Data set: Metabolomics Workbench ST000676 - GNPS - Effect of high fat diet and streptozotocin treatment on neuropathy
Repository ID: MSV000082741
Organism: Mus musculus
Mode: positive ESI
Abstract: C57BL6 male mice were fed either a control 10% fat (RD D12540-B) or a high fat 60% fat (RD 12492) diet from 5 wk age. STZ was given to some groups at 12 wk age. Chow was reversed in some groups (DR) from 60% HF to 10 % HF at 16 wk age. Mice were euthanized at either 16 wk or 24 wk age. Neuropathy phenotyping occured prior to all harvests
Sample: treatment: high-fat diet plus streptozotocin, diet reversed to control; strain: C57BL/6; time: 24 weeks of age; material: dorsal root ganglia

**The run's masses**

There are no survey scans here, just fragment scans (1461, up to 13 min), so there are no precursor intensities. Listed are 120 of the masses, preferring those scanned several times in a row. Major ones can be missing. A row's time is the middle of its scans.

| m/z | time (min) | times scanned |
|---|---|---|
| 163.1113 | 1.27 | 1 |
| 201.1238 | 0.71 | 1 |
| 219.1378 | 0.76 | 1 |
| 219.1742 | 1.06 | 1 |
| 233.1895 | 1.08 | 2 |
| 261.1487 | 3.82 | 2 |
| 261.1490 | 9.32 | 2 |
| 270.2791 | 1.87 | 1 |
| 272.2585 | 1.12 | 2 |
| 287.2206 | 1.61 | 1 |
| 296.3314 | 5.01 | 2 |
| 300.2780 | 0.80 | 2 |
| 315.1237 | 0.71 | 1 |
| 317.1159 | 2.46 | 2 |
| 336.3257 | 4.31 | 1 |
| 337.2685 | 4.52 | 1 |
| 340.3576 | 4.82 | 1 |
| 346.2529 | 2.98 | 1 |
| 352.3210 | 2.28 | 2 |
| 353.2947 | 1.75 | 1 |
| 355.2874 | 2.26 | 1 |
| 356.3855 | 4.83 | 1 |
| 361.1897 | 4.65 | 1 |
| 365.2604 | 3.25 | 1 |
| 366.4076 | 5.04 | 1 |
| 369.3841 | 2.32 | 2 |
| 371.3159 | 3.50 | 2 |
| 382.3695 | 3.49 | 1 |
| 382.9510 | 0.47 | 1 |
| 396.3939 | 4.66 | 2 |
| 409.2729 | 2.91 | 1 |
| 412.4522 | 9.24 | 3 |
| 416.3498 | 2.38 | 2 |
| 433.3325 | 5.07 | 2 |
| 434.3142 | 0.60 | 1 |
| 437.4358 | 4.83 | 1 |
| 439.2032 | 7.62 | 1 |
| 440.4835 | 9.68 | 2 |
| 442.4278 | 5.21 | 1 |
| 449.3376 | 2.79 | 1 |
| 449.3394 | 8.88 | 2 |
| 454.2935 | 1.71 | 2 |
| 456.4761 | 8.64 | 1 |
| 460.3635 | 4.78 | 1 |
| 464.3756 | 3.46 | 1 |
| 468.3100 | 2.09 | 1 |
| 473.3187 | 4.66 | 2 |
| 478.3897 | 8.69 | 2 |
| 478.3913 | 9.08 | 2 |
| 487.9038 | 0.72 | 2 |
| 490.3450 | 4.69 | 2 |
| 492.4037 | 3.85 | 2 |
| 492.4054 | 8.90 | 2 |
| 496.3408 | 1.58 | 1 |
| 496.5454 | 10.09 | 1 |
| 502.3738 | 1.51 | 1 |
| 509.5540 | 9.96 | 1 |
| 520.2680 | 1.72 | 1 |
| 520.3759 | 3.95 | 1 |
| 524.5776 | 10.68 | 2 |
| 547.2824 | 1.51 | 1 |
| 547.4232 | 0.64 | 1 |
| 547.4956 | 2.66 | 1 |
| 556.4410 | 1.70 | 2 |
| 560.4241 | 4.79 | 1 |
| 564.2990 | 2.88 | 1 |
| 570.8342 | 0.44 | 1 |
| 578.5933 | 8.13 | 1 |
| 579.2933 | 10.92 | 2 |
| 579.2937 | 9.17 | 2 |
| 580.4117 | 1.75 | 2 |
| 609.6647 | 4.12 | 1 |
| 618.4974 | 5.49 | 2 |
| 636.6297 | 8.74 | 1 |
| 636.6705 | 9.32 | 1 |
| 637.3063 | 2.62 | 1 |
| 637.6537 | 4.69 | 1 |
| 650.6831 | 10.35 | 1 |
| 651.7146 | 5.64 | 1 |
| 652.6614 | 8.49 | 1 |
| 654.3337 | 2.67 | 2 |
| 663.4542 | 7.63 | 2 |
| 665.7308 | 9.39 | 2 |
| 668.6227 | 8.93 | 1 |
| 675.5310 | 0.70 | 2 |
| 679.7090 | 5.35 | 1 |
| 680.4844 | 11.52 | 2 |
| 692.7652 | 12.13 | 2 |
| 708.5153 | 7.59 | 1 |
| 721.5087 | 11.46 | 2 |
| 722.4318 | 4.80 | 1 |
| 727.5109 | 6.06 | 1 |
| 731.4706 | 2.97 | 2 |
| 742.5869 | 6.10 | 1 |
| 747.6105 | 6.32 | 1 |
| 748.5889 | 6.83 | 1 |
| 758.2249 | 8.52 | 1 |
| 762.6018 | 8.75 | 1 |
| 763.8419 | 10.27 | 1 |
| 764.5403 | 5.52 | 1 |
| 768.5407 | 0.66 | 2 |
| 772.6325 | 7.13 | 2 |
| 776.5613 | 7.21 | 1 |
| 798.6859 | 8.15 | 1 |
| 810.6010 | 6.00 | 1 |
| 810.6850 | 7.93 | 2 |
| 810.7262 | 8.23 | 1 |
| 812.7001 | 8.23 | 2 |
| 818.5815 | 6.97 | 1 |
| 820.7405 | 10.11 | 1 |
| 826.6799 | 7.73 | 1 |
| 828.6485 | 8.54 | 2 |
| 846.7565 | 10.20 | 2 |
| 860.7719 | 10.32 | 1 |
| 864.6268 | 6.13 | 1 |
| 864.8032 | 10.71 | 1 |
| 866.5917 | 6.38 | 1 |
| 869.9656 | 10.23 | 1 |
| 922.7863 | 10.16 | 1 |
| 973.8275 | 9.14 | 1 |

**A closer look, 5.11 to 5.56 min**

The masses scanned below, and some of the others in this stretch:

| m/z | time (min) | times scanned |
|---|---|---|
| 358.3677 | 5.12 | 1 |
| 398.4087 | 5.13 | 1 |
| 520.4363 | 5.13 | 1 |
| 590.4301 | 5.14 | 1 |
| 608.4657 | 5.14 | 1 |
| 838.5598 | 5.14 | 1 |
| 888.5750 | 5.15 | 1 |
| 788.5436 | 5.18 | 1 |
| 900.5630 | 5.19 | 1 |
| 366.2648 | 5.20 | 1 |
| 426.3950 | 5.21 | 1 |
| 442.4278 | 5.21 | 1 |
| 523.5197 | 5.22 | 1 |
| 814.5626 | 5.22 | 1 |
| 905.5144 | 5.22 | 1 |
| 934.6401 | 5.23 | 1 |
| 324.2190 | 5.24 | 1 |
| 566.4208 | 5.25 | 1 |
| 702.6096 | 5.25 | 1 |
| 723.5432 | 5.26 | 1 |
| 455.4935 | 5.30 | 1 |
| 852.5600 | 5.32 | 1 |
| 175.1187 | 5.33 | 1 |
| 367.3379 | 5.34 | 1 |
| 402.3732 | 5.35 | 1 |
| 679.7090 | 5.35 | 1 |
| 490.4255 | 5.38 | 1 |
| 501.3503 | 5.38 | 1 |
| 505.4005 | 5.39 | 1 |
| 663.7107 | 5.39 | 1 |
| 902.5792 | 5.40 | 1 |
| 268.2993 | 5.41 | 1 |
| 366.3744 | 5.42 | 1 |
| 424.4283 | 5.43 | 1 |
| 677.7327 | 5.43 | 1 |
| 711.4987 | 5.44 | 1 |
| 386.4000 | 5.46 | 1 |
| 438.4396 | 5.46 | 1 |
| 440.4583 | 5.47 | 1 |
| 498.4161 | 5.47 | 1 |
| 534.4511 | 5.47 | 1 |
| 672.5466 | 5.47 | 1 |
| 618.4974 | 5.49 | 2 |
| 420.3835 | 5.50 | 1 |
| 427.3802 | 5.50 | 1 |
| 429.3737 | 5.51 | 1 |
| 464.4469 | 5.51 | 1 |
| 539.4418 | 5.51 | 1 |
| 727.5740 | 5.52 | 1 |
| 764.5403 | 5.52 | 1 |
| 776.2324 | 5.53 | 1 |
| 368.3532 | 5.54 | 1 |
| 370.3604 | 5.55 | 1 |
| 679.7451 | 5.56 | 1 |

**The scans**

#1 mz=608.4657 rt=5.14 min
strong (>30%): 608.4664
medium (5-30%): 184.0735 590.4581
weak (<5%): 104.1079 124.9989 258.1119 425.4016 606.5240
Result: LPC 24:0, C32H66NO7P, [M+H]+; lysophosphatidylcholine by its class-specific fragments.
Fragment ions:
- 608.4664 = C32H67NO7P+ (precursor)
- 184.0735 = C5H15NO4P+

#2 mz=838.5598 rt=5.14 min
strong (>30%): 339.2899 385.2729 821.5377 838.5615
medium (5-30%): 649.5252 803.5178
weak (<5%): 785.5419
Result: Ion formula probably C46H81NO10P+.
Fragment ions:
- 838.5615 = C46H81NO10P+ (precursor)
- 803.5178 = C46H76O9P+
- 339.2899 = C21H39O3+

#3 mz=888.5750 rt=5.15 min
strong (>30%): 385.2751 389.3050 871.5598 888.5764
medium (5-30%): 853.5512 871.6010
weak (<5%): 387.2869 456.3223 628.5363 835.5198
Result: Composition C50H83NO10P+; not identified further. Estimated probability 0.95.
Fragment ions:
- 888.5764 = C50H83NO10P+ (precursor)
- 389.3050 = C25H41O3+
- 385.2751 = C25H37O3+

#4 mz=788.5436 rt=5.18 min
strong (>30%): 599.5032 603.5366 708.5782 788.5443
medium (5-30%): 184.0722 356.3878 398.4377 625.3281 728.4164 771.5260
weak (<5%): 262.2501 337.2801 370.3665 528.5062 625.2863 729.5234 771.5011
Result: Ion C42H79NO10P+, likely [M+H]+ of C42H78NO10P; structure open. This scan alone may not settle the call. Estimated probability 0.78.
Fragment ions:
- 788.5443 = C42H79NO10P+ (precursor)
- 708.5782 = C42H78NO7+
- 603.5366 = C39H71O4+
- 599.5032 = C39H67O4+
- 370.3665 = C23H48NO2+
- 356.3878 = C23H50NO+
- 184.0722 = C5H15NO4P+

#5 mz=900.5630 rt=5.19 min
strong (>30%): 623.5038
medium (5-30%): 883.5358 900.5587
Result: Ion C47H83NO13P+, likely [M+NH4]+ of C47H79O13P; structure open. Estimated probability 0.90.
Fragment ions:
- 900.5587 = C47H83NO13P+ (precursor)
- 883.5358 = C47H80O13P+

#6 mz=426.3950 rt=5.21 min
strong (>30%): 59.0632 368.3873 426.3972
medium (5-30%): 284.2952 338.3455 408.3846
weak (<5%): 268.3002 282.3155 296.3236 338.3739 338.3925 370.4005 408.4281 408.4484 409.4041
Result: Composition C26H52NO3+; not identified further. This scan alone may not settle the call. Estimated probability 0.96.
Fragment ions:
- 426.3972 = C26H52NO3+ (precursor)
- 408.3846 = C26H50NO2+
- 368.3873 = C24H50NO+
- 284.2952 = C18H38NO+
- 282.3155 = C19H40N+

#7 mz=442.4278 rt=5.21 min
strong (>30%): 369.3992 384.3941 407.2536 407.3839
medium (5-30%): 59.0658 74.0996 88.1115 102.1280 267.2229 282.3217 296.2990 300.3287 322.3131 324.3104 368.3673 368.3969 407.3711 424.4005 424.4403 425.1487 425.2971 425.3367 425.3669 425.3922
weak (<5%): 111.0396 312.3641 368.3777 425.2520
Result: Fragments with one fitting formula: 102.1280 C6H16N+, 88.1115 C5H14N+. No confident formula. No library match.

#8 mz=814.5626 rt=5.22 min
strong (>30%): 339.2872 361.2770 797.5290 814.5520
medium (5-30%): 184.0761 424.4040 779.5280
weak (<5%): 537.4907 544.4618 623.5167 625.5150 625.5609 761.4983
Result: Composition C44H81NO10P+; not identified further. Estimated probability 0.99.
Fragment ions:
- 814.5520 = C44H81NO10P+ (precursor)
- 797.5290 = C44H78O10P+
- 361.2770 = C26H35N+•
- 339.2872 = C21H39O3+
- 184.0761 = C12H10NO+

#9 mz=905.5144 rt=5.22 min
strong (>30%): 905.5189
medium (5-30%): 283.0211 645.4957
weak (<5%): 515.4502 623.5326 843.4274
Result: Appears at about the same time as scan 5, and the two masses fit one molecule, C47H79O13P, as [M+NH4]+ there and [M+Na]+ here. The ion is then C47H79NaO13P+.

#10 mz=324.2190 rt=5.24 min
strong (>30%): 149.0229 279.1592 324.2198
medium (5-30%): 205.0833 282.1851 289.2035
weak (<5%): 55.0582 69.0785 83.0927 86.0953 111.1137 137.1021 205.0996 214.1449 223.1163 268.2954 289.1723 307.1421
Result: Ion formula probably C18H30NO4+. This scan alone may not settle the call. Estimated probability 0.88.
Fragment ions:
- 324.2198 = C18H30NO4+ (precursor)
- 289.2035 = C18H27NO2+•
- 279.1592 = C16H23O4+
- 149.0229 = C8H5O3+
Structure candidates for C18H26O4 [M+NH4]+, most likely first:
- Dipentyl phthalate, CCCCCOC(=O)c1ccccc1C(=O)OCCCCC 0.07
- 1-O-butyl 4-O-hexyl benzene-1,4-dicarboxylate, CCCCCCOC(=O)c1ccc(C(=O)OCCCC)cc1 0.04
- something else 0.89

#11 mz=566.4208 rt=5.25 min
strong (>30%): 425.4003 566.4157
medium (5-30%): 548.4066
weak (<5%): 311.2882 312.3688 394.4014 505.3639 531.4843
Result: [M+H]+ of LPE 24:0, C29H60NO7P (rule-based lipid annotation).
Fragment ions:
- 566.4157 = C29H61NO7P+ (precursor)
- 548.4066 = C29H59NO6P+
- 505.3639 = C27H54O6P+
- 425.4003 = C27H53O3+

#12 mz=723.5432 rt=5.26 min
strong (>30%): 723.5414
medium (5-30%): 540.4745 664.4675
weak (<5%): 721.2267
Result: Tentatively the lipid SM 34:2;O2 (C39H77N2O6P, [M+Na]+). Estimated probability 0.55.
Fragment ions:
- 723.5414 = C39H77N2NaO6P+ (precursor)
- 664.4675 = C36H68NNaO6P+

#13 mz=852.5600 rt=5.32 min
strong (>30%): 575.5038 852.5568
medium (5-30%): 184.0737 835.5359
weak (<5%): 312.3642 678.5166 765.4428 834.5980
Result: Fragments are those of a phosphatidylinositol. Mass fits PI 34:2, C43H79O13P, as [M+NH4]+. Sum composition; the individual chains are not resolved.
Fragment ions:
- 852.5568 = C43H83NO13P+ (precursor)
- 835.5359 = C43H80O13P+
- 575.5038 = C37H67O4+

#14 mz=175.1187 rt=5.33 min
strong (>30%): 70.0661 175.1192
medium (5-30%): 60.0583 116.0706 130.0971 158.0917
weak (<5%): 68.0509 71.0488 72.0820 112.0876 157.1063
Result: C6H14N4O2, seen as [M+H]+. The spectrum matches Arginine, N=C(N)NCCCC(N)C(=O)O (MSI level 2).
Fragment ions:
- 175.1192 = C6H15N4O2+ (precursor)
- 158.0917 = C6H12N3O2+
- 130.0971 = C5H12N3O+
- 116.0706 = C5H10NO2+ (piece *CCCC(N)C(=O)O)
- 112.0876 = C5H10N3+
- 71.0488 = C4H7O+

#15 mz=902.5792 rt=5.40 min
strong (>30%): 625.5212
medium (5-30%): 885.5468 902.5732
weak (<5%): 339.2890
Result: Composition C47H85NO13P+; not identified further. Estimated probability 1.00.
Fragment ions:
- 902.5732 = C47H85NO13P+ (precursor)
- 885.5468 = C47H82O13P+
- 339.2890 = C21H39O3+

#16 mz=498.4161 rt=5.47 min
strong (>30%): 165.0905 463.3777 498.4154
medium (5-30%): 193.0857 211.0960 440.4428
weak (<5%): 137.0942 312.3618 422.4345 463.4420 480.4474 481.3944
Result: Ion C29H56NO5+, likely [M+NH4]+ of C29H52O5; structure open. Estimated probability 0.96.
Fragment ions:
- 498.4154 = C29H56NO5+ (precursor)
- 463.3777 = C29H51O4+
- 211.0960 = C11H15O4+
- 193.0857 = C11H13O3+
- 165.0905 = C10H13O2+

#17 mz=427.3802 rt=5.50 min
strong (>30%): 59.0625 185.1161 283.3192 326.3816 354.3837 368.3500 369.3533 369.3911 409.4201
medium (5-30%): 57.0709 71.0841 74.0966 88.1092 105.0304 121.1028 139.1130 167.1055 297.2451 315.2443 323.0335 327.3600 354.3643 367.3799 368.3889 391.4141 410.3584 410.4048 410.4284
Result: Ion C26H51O4+, likely [M+H]+ of C26H50O4; structure open.

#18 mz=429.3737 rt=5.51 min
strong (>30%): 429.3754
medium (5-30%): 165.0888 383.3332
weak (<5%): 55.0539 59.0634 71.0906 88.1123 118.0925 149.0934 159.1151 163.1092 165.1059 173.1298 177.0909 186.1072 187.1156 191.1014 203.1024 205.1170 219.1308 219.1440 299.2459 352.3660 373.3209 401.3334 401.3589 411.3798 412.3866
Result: Fragments with one fitting formula: 88.1123 C5H14N+, 55.0539 C4H7+. No confident formula. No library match.

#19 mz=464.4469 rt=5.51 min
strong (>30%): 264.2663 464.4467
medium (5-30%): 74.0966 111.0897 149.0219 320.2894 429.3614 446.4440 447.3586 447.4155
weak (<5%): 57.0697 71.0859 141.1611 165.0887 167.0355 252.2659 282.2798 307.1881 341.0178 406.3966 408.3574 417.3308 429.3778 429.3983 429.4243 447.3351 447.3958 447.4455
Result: The fragments point to ceramide: Cer 18:1;O2/12:0, C30H59NO3, [M+H-H2O]+. Double-bond positions are not determined.
Fragment ions:
- 464.4467 = C30H58NO2+ (precursor)
- 282.2798 = C18H36NO+
- 74.0966 = C4H12N+
- 71.0859 = C5H11+
- 57.0697 = C4H9+

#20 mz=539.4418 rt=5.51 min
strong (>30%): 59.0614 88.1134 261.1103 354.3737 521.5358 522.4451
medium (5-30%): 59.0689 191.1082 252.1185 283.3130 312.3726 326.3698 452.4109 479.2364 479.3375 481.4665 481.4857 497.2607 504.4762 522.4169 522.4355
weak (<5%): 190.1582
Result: Ion formula probably C31H59N2O5+. Another ion of the same compound would help confirm this.

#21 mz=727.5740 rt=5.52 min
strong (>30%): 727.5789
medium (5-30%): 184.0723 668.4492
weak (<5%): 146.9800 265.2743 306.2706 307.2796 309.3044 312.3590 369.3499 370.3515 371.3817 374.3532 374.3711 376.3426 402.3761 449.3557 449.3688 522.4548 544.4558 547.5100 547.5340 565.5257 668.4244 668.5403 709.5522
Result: Ion formula probably C41H80N2O6P+. Estimated probability 0.59.
Fragment ions:
- 727.5789 = C41H80N2O6P+ (precursor)
- 668.5403 = C39H75NO5P+
- 369.3499 = C27H45+
- 184.0723 = C5H15NO4P+

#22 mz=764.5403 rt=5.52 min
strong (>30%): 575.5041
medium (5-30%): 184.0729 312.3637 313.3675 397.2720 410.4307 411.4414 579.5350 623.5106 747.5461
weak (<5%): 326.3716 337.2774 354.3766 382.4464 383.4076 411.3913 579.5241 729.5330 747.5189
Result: Ion C40H79NO10P+, likely [M+NH4]+ of C40H75O10P; structure open. This scan alone may not settle the call. Estimated probability 0.84.
Fragment ions:
- 579.5350 = C37H71O4+
- 575.5041 = C37H67O4+
- 312.3637 = C21H46N+
- 184.0729 = C5H15NO4P+

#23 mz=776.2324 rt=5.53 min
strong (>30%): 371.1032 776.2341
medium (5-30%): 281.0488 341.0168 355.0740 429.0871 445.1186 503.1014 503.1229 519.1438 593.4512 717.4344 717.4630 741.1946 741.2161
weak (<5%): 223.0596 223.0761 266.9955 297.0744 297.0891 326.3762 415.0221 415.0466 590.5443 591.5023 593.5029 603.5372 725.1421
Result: Likely siloxane background ion. Estimated probability 0.95.

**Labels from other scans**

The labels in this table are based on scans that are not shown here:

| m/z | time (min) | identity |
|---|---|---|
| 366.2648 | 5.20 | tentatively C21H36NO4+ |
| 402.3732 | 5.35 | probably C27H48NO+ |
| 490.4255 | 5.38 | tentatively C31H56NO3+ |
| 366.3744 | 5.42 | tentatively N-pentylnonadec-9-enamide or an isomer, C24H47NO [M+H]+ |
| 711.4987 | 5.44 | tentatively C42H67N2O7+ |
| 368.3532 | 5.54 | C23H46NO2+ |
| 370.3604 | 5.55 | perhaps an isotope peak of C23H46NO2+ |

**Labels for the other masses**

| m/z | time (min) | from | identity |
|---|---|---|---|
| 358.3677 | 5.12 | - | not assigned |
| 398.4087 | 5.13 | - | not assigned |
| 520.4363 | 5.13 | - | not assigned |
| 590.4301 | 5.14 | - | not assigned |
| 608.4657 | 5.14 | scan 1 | LPC 24:0, C32H66NO7P [M+H]+ |
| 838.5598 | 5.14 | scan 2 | tentatively C46H81NO10P+ |
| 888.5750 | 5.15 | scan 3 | C50H83NO10P+ |
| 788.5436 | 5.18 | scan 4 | probably C42H78NO10P [M+H]+ |
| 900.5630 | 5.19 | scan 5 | probably C47H79O13P [M+NH4]+ |
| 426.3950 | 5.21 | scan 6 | probably C26H52NO3+ |
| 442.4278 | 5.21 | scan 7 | not assigned |
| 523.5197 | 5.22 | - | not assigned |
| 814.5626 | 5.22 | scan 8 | C44H81NO10P+ |
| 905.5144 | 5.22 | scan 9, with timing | probably [M+Na]+ of the molecule that gives 900.5630 (C47H79O13P) |
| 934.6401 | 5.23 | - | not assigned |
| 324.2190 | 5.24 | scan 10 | tentatively C18H30NO4+ |
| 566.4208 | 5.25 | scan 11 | LPE 24:0, C29H60NO7P [M+H]+ |
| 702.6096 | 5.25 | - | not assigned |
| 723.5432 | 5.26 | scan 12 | tentatively SM 34:2;O2, C39H77N2O6P [M+Na]+ |
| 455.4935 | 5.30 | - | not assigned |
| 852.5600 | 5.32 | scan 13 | PI 34:2, C43H79O13P [M+NH4]+ |
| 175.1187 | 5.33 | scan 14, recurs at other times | putatively Arginine, C6H14N4O2 [M+H]+ (perhaps background, or a peak's tail) |
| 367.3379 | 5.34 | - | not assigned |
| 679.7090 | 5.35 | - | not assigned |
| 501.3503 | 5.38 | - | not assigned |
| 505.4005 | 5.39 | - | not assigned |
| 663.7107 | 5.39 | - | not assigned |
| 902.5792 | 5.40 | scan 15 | C47H85NO13P+ |
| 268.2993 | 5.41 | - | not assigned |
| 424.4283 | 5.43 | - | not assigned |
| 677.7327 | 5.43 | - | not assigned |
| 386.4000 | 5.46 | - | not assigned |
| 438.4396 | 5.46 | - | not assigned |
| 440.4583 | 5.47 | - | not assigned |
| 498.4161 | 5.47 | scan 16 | probably C29H52O5 [M+NH4]+ |
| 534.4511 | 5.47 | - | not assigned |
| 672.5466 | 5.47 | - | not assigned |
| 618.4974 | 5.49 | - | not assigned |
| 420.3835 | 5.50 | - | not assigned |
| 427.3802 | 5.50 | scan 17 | probably C26H50O4 [M+H]+ |
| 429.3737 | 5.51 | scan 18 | not assigned |
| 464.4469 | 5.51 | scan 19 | Cer 18:1;O2/12:0, C30H59NO3 [M+H-H2O]+ |
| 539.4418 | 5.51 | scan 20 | tentatively C31H59N2O5+ |
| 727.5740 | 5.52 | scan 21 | tentatively C41H80N2O6P+ |
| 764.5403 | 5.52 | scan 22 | probably C40H75O10P [M+NH4]+ |
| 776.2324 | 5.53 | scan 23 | probably a siloxane background ion |
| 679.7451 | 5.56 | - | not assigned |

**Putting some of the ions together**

- At 5.19 min, 2 masses probably come from one molecule, C47H79O13P: 900.5630 [M+NH4]+ and 905.5144 [M+Na]+.